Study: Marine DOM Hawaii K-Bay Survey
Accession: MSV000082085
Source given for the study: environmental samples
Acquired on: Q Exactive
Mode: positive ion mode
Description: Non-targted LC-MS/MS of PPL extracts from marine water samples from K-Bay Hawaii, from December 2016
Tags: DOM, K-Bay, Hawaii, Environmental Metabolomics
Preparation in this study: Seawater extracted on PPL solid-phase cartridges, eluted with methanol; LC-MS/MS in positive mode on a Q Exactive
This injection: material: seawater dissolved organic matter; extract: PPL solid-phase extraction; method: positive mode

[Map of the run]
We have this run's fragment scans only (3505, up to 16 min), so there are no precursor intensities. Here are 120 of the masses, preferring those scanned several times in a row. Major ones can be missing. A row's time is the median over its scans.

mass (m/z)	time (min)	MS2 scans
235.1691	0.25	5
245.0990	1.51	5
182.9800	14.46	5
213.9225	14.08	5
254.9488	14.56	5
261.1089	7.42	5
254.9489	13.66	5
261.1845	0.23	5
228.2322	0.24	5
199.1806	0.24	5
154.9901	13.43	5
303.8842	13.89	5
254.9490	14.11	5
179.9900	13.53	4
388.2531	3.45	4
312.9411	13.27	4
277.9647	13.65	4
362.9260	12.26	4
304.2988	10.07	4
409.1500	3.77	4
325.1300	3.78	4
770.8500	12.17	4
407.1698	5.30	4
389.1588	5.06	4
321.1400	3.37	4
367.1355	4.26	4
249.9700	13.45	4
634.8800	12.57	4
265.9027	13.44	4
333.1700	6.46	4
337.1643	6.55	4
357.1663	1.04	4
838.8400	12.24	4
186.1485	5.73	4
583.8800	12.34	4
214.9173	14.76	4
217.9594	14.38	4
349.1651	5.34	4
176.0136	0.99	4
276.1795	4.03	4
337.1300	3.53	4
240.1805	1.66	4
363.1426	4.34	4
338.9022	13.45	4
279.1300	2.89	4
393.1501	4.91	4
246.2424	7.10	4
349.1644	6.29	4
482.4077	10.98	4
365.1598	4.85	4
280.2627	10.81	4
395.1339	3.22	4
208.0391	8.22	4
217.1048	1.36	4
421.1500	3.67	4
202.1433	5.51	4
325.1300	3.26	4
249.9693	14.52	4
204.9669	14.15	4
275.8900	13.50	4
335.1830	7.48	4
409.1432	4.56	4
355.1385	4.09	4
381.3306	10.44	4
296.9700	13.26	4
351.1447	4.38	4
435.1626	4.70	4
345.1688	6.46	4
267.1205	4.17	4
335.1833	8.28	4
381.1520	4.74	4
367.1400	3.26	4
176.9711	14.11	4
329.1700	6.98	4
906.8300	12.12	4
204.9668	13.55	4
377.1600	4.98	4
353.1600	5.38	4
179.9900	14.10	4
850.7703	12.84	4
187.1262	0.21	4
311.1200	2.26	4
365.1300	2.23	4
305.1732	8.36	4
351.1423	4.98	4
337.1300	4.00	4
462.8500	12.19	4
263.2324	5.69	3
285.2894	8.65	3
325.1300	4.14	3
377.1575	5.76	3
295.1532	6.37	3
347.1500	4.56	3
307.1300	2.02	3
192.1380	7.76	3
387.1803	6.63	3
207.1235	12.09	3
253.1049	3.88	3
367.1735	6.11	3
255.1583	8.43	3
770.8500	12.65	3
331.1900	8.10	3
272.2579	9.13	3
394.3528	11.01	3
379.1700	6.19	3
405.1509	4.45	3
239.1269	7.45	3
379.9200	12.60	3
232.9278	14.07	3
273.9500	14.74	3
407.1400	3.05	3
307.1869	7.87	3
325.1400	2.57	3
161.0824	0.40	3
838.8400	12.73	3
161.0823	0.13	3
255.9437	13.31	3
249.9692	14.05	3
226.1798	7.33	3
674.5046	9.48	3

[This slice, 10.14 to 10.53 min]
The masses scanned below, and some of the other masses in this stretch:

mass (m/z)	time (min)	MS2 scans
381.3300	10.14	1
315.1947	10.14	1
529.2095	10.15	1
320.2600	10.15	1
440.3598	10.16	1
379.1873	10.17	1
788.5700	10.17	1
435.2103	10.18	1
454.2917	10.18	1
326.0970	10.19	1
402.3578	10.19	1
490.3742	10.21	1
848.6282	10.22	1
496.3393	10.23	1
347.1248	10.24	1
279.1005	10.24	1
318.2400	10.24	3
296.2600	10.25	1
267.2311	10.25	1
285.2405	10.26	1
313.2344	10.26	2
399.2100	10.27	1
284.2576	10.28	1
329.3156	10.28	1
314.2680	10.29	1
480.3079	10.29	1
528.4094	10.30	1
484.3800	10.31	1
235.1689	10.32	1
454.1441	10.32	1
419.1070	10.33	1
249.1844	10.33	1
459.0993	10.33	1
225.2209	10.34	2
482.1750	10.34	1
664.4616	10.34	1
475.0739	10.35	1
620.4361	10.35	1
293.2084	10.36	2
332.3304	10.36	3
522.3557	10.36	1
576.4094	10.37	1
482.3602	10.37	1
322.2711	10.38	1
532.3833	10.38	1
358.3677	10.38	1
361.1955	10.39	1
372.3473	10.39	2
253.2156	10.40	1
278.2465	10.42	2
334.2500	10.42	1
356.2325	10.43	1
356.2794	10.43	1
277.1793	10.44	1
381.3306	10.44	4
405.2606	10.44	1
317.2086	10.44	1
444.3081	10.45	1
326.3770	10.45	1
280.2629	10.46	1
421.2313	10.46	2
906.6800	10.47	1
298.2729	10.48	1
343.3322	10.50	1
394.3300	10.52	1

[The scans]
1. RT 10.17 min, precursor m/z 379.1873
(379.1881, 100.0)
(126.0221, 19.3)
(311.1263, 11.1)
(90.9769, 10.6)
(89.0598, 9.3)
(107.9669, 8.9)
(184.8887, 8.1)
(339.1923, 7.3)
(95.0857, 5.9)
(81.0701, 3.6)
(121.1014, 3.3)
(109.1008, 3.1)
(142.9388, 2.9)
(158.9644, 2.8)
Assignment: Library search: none. Formula: undetermined. Mass differences fit C5H8 to 311.1263. Small ions: 121.1014 C9H13+, 109.1008 C8H13+, 95.0857 C7H11+, 89.0598 C4H9O2+, 81.0701 C6H9+. Commonly read as 89.0598 (polyethylene glycol unit), though other structures fit.

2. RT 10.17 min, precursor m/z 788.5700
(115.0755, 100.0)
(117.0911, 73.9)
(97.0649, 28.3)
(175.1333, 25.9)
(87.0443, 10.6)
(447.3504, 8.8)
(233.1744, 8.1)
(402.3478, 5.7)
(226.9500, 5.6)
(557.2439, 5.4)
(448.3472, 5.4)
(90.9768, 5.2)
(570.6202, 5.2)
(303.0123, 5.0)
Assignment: Best ion formula, uncertain: C39H82NO14+. Confidence 0.65.
Peak assignments:
  233.1744 C12H25O4+
  175.1333 C9H19O3+
  117.0911 C6H13O2+
  115.0755 C6H11O2+
  97.0649 C6H9O+
  87.0443 C4H7O2+
Ranked candidates for C39H78O14 [M+NH4]+:
  CC(O)COC(C)COC(C)COC(C)COC(C)COC(C)COC(C)COC(C)COC(C)COC(C)COC(C)COC(C)COCC1CO1 (in silico), p=16%
  other, p=84%

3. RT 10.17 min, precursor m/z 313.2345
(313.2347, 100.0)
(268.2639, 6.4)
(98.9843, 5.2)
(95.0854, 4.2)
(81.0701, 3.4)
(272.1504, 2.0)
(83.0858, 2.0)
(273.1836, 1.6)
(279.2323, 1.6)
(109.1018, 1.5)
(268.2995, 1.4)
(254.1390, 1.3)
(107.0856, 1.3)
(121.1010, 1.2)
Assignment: The ion is C16H34NaO4+. This ion alone may not settle the call.

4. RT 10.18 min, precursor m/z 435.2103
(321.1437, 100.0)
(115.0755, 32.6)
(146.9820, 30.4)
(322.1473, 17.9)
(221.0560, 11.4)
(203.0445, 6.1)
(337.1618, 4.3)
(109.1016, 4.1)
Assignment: C18H37NaO8P+; most likely C18H37O8P as [M+Na]+. No structure assigned. Confidence 0.97. Likely class: Organic phosphoric acids and derivatives.
Peak assignments:
  321.1437 C12H27NaO6P+
  203.0445 C6H13NaO4P+
  146.9820 C2H5NaO4P+
  115.0755 C6H11O2+
  109.1016 C8H13+
Ranked candidates for C18H37O8P [M+Na]+:
  bis(2-butoxyethyl) 2-(4-oxobutoxy)ethyl phosphate, CCCCOCCOP(=O)(OCCOCCCC)OCCOCCCC=O, p=11%
  CCCCOCCOP(=O)(OCCOCCCC)OCCOC(=O)CCC (in silico), p=8%
  CCCCOCCOP(=O)(OCCOCCCC)OCCOC(=O)C(C)C (in silico), p=3%
  other, p=78%

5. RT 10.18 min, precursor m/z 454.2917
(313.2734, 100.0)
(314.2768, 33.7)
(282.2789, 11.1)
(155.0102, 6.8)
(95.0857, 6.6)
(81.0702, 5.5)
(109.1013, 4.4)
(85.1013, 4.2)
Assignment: Fragments are those of a lysophosphatidylethanolamine. Mass fits LPE 16:0, C21H44NO7P, as [M+H]+.
Peak assignments:
  313.2734 C19H37O3+
  282.2789 C18H36NO+
  155.0102 C3H8O5P+
  109.1013 C8H13+
  95.0857 C7H11+
  85.1013 C6H13+
  81.0702 C6H9+

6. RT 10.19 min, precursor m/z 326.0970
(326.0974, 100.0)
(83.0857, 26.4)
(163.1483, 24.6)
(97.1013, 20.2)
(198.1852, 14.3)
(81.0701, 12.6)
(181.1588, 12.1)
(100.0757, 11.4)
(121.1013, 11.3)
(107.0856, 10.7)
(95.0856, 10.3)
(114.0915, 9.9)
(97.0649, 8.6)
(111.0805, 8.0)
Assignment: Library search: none. Formula: undetermined. Small ions: 121.1013 C9H13+, 107.0856 C8H11+, 97.1013 C7H13+, 95.0856 C7H11+, 83.0857 C6H11+, 81.0701 C6H9+.

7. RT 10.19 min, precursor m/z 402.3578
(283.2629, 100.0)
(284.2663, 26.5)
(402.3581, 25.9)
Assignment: [M]+ of C23H48NO4; probably 2-hexadecanoyloxyethyl-bis(2-hydroxyethyl)-methylazanium, CCCCCCCCCCCCCCCC(=O)OCC[N+](C)(CCO)CCO or a near isomer. Confidence 0.70.
Peak assignments:
  402.3581 C23H48NO4+ (precursor)
  283.2629 C18H35O2+

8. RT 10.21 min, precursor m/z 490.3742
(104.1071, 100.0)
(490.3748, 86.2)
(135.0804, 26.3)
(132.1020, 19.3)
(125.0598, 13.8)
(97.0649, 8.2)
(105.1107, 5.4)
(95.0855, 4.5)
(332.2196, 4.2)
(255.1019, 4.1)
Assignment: [M+H]+ of C26H51NO7; probably LDGCC 16:0, CCCCCCCCCCCCCCCC(=O)OCC(O)COC(OCC[N+](C)(C)C)C(=O)[O-] or a near isomer. Confidence 0.76.
Peak assignments:
  490.3748 C26H52NO7+ (precursor)
  135.0804 C9H11O+
  132.1020 C6H14NO2+
  125.0598 C7H9O2+
  104.1071 C5H14NO+
  97.0649 C6H9O+
  95.0855 C7H11+
Ranked candidates for C26H51NO7 [M+H]+:
  LDGCC 16:0, CCCCCCCCCCCCCCCC(=O)OCC(O)COC(OCC[N+](C)(C)C)C(=O)[O-], p=36%
  other, p=64%

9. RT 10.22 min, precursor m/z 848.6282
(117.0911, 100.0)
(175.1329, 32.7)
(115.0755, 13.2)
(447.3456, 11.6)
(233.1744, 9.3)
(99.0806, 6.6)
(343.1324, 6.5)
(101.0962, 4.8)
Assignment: Likely CC(O)COC(C)COC(C)COC(C)COC(C)COC(C)COC(C)COC(C)COC(C)COC(C)COC(C)COC(C)COC(C)COC(C)CO (C42H86O15, [M+NH4]+). Confidence 0.78. Likely class: Organooxygen compounds.
Peak assignments:
  447.3456 C28H47O4+
  233.1744 C12H25O4+
  175.1329 C9H19O3+
  117.0911 C6H13O2+
  115.0755 C6H11O2+
  101.0962 C6H13O+
  99.0806 C6H11O+
Ranked candidates for C42H86O15 [M+NH4]+:
  CC(O)COC(C)COC(C)COC(C)COC(C)COC(C)COC(C)COC(C)COC(C)COC(C)COC(C)COC(C)COC(C)COC(C)CO, p=78%
  other, p=22%

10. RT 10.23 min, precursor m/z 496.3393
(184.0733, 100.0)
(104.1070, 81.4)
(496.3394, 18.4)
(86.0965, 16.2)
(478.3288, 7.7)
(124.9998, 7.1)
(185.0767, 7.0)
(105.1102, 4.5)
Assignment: lysophosphatidylcholine; LPC 16:0; C24H50NO7P; [M+H]+.
Peak assignments:
  496.3394 C24H51NO7P+ (precursor)
  478.3288 C24H49NO6P+ (loss of H2O)
  184.0733 C5H15NO4P+
  124.9998 C2H6O4P+
  104.1070 C5H14NO+
  86.0965 C5H12N+

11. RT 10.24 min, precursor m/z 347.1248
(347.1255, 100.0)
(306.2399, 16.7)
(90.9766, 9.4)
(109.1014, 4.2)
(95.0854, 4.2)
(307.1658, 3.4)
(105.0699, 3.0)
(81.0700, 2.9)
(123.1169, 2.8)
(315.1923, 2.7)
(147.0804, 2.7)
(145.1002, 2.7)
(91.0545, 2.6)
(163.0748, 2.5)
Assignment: C20H20NaO4+; most likely C20H20O4 as [M+Na]+. No structure assigned. This ion alone may not settle the call. Confidence 0.86.
Peak assignments:
  347.1255 C20H20NaO4+ (precursor)
  163.0748 C10H11O2+
  147.0804 C10H11O+
  145.1002 C11H13+
  123.1169 C9H15+
  109.1014 C8H13+
  105.0699 C8H9+
  95.0854 C7H11+
  91.0545 C7H7+
  81.0700 C6H9+

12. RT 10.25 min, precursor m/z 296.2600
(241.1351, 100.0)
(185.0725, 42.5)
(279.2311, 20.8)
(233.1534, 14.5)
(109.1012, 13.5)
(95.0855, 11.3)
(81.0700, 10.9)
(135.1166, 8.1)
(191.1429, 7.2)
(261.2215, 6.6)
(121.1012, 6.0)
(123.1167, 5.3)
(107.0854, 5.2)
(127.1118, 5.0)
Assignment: Best ion formula, uncertain: C18H34NO2+. Some main peaks are unassigned, so the spectrum may be mixed.

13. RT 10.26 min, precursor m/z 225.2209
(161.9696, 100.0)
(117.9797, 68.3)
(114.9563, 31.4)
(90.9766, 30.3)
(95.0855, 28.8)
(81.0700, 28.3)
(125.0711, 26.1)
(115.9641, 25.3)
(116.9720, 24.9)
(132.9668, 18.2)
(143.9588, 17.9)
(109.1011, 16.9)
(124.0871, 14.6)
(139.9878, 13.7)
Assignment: C15H29O+; most likely C15H28O as [M+H]+. No structure assigned. Some main peaks are unassigned, so the spectrum may be mixed.

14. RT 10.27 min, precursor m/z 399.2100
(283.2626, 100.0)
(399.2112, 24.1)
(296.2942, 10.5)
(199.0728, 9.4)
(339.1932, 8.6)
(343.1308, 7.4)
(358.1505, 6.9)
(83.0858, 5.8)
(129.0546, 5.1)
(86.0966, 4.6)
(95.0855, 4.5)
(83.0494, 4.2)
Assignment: C22H32NaO5+; most likely C22H32O5 as [M+Na]+. No structure assigned. Some main peaks are unassigned, so the spectrum may be mixed.

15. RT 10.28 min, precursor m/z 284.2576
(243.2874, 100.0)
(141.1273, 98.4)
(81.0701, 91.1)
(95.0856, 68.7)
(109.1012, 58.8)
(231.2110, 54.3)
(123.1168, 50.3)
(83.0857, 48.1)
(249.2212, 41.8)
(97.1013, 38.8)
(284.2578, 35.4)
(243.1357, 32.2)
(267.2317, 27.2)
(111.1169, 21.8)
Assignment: Best ion formula, uncertain: C17H34NO2+. Confidence 0.82.
Peak assignments:
  284.2578 C17H34NO2+ (precursor)
  267.2317 C17H31O2+ (loss of NH3)
  249.2212 C17H29O+ (loss of H2O + NH3)
  231.2110 C17H27+ (loss of 2 H2O + NH3)
  141.1273 C9H17O+
  123.1168 C9H15+
  111.1169 C8H15+
  109.1012 C8H13+
  97.1013 C7H13+
  95.0856 C7H11+
  83.0857 C6H11+
  81.0701 C6H9+

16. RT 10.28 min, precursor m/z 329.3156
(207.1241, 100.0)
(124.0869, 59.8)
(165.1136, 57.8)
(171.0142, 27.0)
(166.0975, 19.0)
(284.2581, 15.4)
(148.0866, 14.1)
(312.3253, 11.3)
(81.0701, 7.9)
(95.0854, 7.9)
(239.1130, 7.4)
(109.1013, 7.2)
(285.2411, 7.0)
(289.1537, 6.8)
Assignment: Best ion formula, uncertain: C19H41N2O2+. This spectrum alone may not be enough to confirm it.

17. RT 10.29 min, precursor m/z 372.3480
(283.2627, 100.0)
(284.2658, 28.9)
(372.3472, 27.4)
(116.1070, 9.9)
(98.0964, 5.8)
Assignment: [M]+ of C22H46NO3; probably 2-hexadecanoyloxyethyl-(2-hydroxyethyl)-dimethylazanium, CCCCCCCCCCCCCCCC(=O)OCC[N+](C)(C)CCO or a near isomer. Confidence 0.81.
Peak assignments:
  372.3472 C22H46NO3+ (precursor)
  283.2627 C18H35O2+ (loss of C4H11NO)
  116.1070 C6H14NO+
  98.0964 C6H12N+

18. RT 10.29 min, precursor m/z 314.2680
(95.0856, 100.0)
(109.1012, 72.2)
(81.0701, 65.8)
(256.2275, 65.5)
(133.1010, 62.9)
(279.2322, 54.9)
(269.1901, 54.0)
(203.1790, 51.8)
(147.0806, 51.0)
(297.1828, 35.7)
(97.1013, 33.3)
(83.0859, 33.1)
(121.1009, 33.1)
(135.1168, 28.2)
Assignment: Best ion formula, uncertain: C18H36NO3+. This ion alone may not settle the call. Confidence 0.87.
Peak assignments:
  279.2322 C18H31O2+ (loss of H2O + NH3)
  256.2275 C15H30NO2+ (loss of C3H6O)
  203.1790 C15H23+
  147.0806 C10H11O+
  135.1168 C10H15+
  133.1010 C10H13+
  121.1009 C9H13+
  109.1012 C8H13+
  97.1013 C7H13+
  95.0856 C7H11+
  83.0859 C6H11+
  81.0701 C6H9+

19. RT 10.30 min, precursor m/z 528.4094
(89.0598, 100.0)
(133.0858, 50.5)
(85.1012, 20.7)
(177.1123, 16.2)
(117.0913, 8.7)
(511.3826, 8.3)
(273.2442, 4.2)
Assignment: Tentatively CCCCCCCCCCOCCOCCOCCOCCOCCOCCOCCOCCO or a related isomer (C26H54O9, [M+NH4]+). Confidence 0.69. Likely class: Organooxygen compounds.
Peak assignments:
  511.3826 C26H55O9+ (loss of NH3)
  273.2442 C16H33O3+
  177.1123 C8H17O4+
  133.0858 C6H13O3+
  117.0913 C6H13O2+
  89.0598 C4H9O2+
  85.1012 C6H13+

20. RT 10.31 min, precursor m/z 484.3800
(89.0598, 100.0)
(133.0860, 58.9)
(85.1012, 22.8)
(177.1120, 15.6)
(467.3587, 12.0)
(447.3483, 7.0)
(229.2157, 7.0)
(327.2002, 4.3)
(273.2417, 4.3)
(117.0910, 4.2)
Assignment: Tentatively CCCCCCCCCCOCCOCCOCCOCCOCCOCCOCCO or a related isomer (C24H50O8, [M+NH4]+). Confidence 0.65. Likely class: Organooxygen compounds.
Peak assignments:
  467.3587 C24H51O8+ (loss of NH3)
  327.2002 C14H31O8+
  229.2157 C14H29O2+
  177.1120 C8H17O4+
  133.0860 C6H13O3+
  117.0910 C6H13O2+
  89.0598 C4H9O2+
  85.1012 C6H13+

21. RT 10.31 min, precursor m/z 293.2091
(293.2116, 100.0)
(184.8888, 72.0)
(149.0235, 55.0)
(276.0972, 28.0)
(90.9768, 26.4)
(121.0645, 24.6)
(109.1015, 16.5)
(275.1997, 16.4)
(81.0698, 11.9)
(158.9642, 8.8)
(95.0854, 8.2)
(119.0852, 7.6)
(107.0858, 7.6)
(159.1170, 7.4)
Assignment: Best ion formula, uncertain: C18H29O3+.

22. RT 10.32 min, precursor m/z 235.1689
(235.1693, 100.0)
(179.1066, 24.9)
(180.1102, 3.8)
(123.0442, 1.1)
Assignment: Likely 3,5-Ditert-butyl-4-hydroxybenzaldehyde, CC(C)(C)c1cc(C=O)cc(C(C)(C)C)c1O (C15H22O2, [M+H]+). Confidence 0.82.
Peak assignments:
  235.1693 C15H23O2+ (precursor)
  179.1066 C11H15O2+ from *c1cc(C=O)cc(C(C)(C)C)c1O
  123.0442 C7H7O2+
Ranked candidates for C15H22O2 [M+H]+:
  3,5-Ditert-butyl-4-hydroxybenzaldehyde, CC(C)(C)c1cc(C=O)cc(C(C)(C)C)c1O, p=82%
  3,5-Di-tert-butylsalicylaldehyde, CC(C)(C)c1cc(C=O)c(O)c(C(C)(C)C)c1, p=5%
  other, p=13%

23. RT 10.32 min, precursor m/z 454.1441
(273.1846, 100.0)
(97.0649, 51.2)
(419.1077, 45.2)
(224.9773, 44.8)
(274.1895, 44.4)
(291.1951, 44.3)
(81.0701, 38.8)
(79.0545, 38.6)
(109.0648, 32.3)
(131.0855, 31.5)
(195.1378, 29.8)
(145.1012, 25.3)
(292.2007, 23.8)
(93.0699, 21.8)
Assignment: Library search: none. Formula: undetermined. Mass differences fit H2O + NH3 to 419.1077. Small ions: 145.1012 C11H13+, 131.0855 C10H11+, 93.0699 C7H9+, 81.0701 C6H9+, 79.0545 C6H7+.

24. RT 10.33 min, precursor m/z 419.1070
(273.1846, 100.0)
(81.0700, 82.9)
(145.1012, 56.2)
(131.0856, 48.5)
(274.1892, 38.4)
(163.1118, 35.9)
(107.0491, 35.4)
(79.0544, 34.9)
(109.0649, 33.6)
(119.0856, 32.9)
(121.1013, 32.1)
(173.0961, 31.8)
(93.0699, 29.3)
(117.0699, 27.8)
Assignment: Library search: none. Formula: undetermined. Small ions: 145.1012 C11H13+, 131.0856 C10H11+, 121.1013 C9H13+, 119.0856 C9H11+, 117.0699 C9H9+, 93.0699 C7H9+, 81.0700 C6H9+, 79.0544 C6H7+.

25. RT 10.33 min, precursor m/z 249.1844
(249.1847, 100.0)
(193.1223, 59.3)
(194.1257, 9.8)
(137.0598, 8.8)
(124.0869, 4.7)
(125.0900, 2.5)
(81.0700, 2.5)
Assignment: [M+H]+ of C16H24O2; best candidate, uncertain: 3',5'-Bis(tert-butyl)-4'-hydroxyacetophenone, CC(=O)c1cc(C(C)(C)C)c(O)c(C(C)(C)C)c1. Confidence 0.69.
Peak assignments:
  249.1847 C16H25O2+ (precursor)
  193.1223 C12H17O2+ (loss of C4H8)
  137.0598 C8H9O2+
  81.0700 C6H9+
Ranked candidates for C16H24O2 [M+H]+:
  3',5'-Bis(tert-butyl)-4'-hydroxyacetophenone, CC(=O)c1cc(C(C)(C)C)c(O)c(C(C)(C)C)c1, p=69%
  methyl 3,5-ditert-butylbenzoate, COC(=O)c1cc(C(C)(C)C)cc(C(C)(C)C)c1, p=6%
  3,5-ditert-butyl-2-methoxybenzaldehyde, COc1c(C=O)cc(C(C)(C)C)cc1C(C)(C)C, p=4%
  other, p=21%

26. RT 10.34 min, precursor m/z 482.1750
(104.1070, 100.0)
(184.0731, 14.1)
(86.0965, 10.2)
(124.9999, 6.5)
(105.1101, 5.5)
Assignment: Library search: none. Formula: undetermined. Small ions: 104.1070 C5H14NO+, 86.0965 C5H12N+. Commonly read as 104.1070 (choline), though other structures fit.

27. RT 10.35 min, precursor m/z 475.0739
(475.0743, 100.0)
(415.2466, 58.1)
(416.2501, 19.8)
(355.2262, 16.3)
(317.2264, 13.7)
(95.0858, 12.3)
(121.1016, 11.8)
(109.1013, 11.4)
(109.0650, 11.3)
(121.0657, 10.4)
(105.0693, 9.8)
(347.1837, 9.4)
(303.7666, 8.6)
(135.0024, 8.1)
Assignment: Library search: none. Formula: undetermined. Small ions: 121.1016 C9H13+, 121.0657 C8H9O+, 109.1013 C8H13+, 95.0858 C7H11+.

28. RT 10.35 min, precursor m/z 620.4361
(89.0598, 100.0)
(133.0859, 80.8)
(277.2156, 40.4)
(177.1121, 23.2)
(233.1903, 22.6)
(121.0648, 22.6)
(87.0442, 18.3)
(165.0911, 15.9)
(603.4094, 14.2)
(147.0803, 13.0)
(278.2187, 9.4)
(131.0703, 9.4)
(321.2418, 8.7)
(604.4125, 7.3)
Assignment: Tentatively CCCCCCCCc1ccc(OCCOCCOCCOCCOCCOCCOCCOCCOCCO)cc1 or a related isomer (C32H58O10, [M+NH4]+). Confidence 0.51.
Peak assignments:
  603.4094 C32H59O10+ (loss of NH3)
  321.2418 C20H33O3+
  277.2156 C18H29O2+
  233.1903 C16H25O+
  177.1121 C8H17O4+
  165.0911 C10H13O2+
  147.0803 C10H11O+
  133.0859 C6H13O3+
  131.0703 C6H11O3+
  121.0648 C8H9O+
  89.0598 C4H9O2+
  87.0442 C4H7O2+
Ranked candidates for C32H58O10 [M+NH4]+:
  CCCCCCCCc1ccc(OCCOCCOCCOCCOCCOCCOCCOCCOCCO)cc1, p=18%
  Igepal CA, CC(C)(C)CC(C)(C)c1ccc(OCCOCCOCCOCCOCCOCCOCCOCCOCCO)cc1, p=17%
  other, p=65%

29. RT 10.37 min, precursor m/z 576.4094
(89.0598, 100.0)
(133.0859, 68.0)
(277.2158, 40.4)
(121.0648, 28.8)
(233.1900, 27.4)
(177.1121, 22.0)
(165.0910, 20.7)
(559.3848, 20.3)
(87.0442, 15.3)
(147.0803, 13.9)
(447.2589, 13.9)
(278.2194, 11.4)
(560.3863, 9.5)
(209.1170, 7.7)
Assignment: [M+NH4]+ of C30H54O9; best candidate, uncertain: Anapoe-X-114, CC(C)(C)CC(C)(C)c1ccc(OCCOCCOCCOCCOCCOCCOCCOCCO)cc1. Confidence 0.52.
Peak assignments:
  559.3848 C30H55O9+ (loss of NH3)
  447.2589 C22H39O9+
  277.2158 C18H29O2+
  233.1900 C16H25O+
  209.1170 C12H17O3+
  177.1121 C8H17O4+
  165.0910 C10H13O2+
  147.0803 C10H11O+
  133.0859 C6H13O3+
  121.0648 C8H9O+
  89.0598 C4H9O2+
  87.0442 C4H7O2+
Ranked candidates for C30H54O9 [M+NH4]+:
  Anapoe-X-114, CC(C)(C)CC(C)(C)c1ccc(OCCOCCOCCOCCOCCOCCOCCOCCO)cc1, p=52%
  CCCCCCCCc1ccc(OCCOCCOCCOCCOCCOCCOCCOCCO)cc1, p=11%
  other, p=37%

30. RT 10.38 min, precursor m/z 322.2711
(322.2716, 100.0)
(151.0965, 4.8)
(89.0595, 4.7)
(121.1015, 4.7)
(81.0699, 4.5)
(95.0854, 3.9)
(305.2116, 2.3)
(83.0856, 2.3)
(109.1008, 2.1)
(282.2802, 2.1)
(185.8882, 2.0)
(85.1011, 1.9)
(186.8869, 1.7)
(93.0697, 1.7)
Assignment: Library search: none. Formula: undetermined. Small ions: 121.1015 C9H13+, 109.1008 C8H13+, 95.0854 C7H11+, 93.0697 C7H9+, 89.0595 C4H9O2+, 85.1011 C6H13+, 83.0856 C6H11+, 81.0699 C6H9+. Commonly read as 89.0595 (polyethylene glycol unit), though other structures fit.

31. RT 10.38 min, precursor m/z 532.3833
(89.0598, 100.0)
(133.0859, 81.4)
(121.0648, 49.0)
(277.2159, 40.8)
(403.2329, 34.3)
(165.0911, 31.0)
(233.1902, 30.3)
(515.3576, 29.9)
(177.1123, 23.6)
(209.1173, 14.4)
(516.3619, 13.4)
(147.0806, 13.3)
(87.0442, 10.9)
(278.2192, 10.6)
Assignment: Likely CC(C)(C)CC(C)(C)c1ccc(OCCOCCOCCOCCOCCOCCOCCO)cc1 (C28H50O8, [M+NH4]+). Confidence 0.77. Likely class: Benzene and substituted derivatives.
Peak assignments:
  515.3576 C28H51O8+ (loss of NH3)
  403.2329 C20H35O8+ from *c1ccc(OCCOCCOCCOCCOCCOCCOCCO)cc1
  277.2159 C18H29O2+ from *CCOCCOc1ccc(C(C)(C)CC(C)(C)C)cc1
  233.1902 C16H25O+ from *CCOc1ccc(C(C)(C)CC(C)(C)C)cc1
  209.1173 C12H17O3+
  165.0911 C10H13O2+
  147.0806 C10H11O+
  121.0648 C8H9O+
  87.0442 C4H7O2+
Ranked candidates for C28H50O8 [M+NH4]+:
  CC(C)(C)CC(C)(C)c1ccc(OCCOCCOCCOCCOCCOCCOCCO)cc1, p=77%
  other, p=23%

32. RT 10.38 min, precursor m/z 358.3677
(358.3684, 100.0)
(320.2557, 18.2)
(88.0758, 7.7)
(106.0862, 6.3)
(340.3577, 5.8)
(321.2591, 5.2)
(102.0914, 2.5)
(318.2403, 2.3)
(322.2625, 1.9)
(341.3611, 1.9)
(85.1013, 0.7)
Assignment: The ion is C22H48NO2+.

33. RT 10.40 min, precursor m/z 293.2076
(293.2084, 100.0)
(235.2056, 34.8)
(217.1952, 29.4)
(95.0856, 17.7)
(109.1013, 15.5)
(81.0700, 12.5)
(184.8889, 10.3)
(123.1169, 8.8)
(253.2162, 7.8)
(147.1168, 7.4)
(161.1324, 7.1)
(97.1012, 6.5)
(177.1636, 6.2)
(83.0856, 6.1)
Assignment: Best ion formula, uncertain: C16H30NaO3+. This ion alone may not settle the call. Confidence 0.85.
Peak assignments:
  293.2084 C16H30NaO3+ (precursor)
  253.2162 C16H29O2+ (loss of HNaO)
  235.2056 C16H27O+
  217.1952 C16H25+
  177.1636 C13H21+
  161.1324 C12H17+
  147.1168 C11H15+
  123.1169 C9H15+
  109.1013 C8H13+
  97.1012 C7H13+
  95.0856 C7H11+
  83.0856 C6H11+
  81.0700 C6H9+

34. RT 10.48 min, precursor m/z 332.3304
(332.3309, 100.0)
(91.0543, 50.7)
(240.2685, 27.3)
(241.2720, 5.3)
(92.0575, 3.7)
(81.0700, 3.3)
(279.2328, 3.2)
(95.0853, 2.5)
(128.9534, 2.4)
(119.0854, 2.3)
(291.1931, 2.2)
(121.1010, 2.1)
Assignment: [M]+ of C23H42N; probably Benzyl-dimethyl-tetradecylammonium, CCCCCCCCCCCCCC[N+](C)(C)Cc1ccccc1 or a near isomer. Confidence 0.90.
Peak assignments:
  332.3309 C23H42N+ (precursor)
  240.2685 C16H34N+ (loss of C7H8)
  121.1010 C9H13+
  119.0854 C9H11+
  95.0853 C7H11+
  91.0543 C7H7+
  81.0700 C6H9+

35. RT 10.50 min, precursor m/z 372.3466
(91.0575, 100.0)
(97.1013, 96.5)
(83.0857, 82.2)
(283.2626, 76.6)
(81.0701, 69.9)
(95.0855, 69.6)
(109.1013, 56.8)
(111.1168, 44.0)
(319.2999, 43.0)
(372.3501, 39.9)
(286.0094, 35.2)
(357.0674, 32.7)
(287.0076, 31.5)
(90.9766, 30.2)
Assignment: The ion is C22H46NO3+. Confidence 0.94.
Peak assignments:
  372.3501 C22H46NO3+ (precursor)
  319.2999 C22H39O+ (loss of 2 H2O + NH3)
  283.2626 C18H35O2+ (loss of C4H11NO)
  111.1168 C8H15+
  109.1013 C8H13+
  97.1013 C7H13+
  95.0855 C7H11+
  83.0857 C6H11+
  81.0701 C6H9+

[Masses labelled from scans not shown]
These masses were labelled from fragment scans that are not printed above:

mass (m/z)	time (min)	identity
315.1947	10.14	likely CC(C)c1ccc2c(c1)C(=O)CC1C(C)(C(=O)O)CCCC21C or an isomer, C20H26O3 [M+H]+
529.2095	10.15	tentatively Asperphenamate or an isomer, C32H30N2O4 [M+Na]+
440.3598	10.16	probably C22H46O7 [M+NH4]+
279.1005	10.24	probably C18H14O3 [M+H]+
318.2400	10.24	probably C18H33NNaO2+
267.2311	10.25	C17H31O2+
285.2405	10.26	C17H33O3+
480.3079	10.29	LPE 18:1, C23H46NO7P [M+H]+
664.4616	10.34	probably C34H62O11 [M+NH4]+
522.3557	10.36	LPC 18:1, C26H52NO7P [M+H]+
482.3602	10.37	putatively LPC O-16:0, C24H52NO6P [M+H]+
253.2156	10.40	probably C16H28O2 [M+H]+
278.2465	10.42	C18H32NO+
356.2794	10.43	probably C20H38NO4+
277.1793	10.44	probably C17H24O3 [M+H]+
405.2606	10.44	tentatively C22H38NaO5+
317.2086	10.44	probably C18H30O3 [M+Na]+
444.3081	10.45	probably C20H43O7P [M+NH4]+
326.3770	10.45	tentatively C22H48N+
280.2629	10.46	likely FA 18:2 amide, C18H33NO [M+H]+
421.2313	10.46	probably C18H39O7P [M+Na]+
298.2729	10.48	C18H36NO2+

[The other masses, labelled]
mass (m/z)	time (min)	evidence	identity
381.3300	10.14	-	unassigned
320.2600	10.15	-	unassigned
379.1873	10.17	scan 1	unassigned
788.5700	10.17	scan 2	tentatively C39H82NO14+
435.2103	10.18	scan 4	probably C18H37O8P [M+Na]+
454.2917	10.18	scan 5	LPE 16:0, C21H44NO7P [M+H]+
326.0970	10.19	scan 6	unassigned
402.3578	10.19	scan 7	likely 2-hexadecanoyloxyethyl-bis(2-hydroxyethyl)-methylazanium or an isomer, C23H48NO4 [M]+, usually a lab contaminant
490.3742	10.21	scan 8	likely LDGCC 16:0 or an isomer, C26H51NO7 [M+H]+
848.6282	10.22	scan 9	likely CC(O)COC(C)COC(C)COC(C)COC(C)COC(C)COC(C)COC(C)COC(C)COC(C)COC(C)COC(C)COC(C)COC(C)CO, C42H86O15 [M+NH4]+, usually a lab contaminant
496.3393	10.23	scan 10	LPC 16:0, C24H50NO7P [M+H]+
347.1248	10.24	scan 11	probably C20H20O4 [M+Na]+
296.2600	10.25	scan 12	tentatively C18H34NO2+ (the spectrum may be mixed)
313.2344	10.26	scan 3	probably C16H34NaO4+
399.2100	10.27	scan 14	probably C22H32O5 [M+Na]+ (the spectrum may be mixed)
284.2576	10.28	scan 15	tentatively C17H34NO2+
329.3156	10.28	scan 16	tentatively C19H41N2O2+
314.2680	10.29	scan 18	tentatively C18H36NO3+
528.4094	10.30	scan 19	tentatively CCCCCCCCCCOCCOCCOCCOCCOCCOCCOCCOCCO or an isomer, C26H54O9 [M+NH4]+, usually a lab contaminant
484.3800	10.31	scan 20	tentatively CCCCCCCCCCOCCOCCOCCOCCOCCOCCOCCO or an isomer, C24H50O8 [M+NH4]+, usually a lab contaminant
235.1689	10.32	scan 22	likely 3,5-Ditert-butyl-4-hydroxybenzaldehyde, C15H22O2 [M+H]+, usually a lab contaminant
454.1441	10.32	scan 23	unassigned
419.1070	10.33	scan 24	unassigned
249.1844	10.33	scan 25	tentatively 3',5'-Bis(tert-butyl)-4'-hydroxyacetophenone, C16H24O2 [M+H]+, usually a lab contaminant
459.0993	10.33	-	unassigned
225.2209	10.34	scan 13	probably C15H28O [M+H]+ (the spectrum may be mixed)
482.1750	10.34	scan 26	unassigned
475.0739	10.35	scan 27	unassigned
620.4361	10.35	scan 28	tentatively CCCCCCCCc1ccc(OCCOCCOCCOCCOCCOCCOCCOCCOCCO)cc1 or an isomer, C32H58O10 [M+NH4]+, usually a lab contaminant
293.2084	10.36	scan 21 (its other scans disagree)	tentatively C18H29O3+
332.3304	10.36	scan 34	likely Benzyl-dimethyl-tetradecylammonium or an isomer, C23H42N [M]+, usually a lab contaminant
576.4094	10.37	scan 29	tentatively Anapoe-X-114, C30H54O9 [M+NH4]+, usually a lab contaminant
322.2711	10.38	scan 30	unassigned
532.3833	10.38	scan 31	likely CC(C)(C)CC(C)(C)c1ccc(OCCOCCOCCOCCOCCOCCOCCO)cc1, C28H50O8 [M+NH4]+, usually a lab contaminant
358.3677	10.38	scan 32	probably C22H48NO2+
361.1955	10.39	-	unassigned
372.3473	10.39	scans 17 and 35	likely 2-hexadecanoyloxyethyl-(2-hydroxyethyl)-dimethylazanium or an isomer, C22H46NO3 [M]+
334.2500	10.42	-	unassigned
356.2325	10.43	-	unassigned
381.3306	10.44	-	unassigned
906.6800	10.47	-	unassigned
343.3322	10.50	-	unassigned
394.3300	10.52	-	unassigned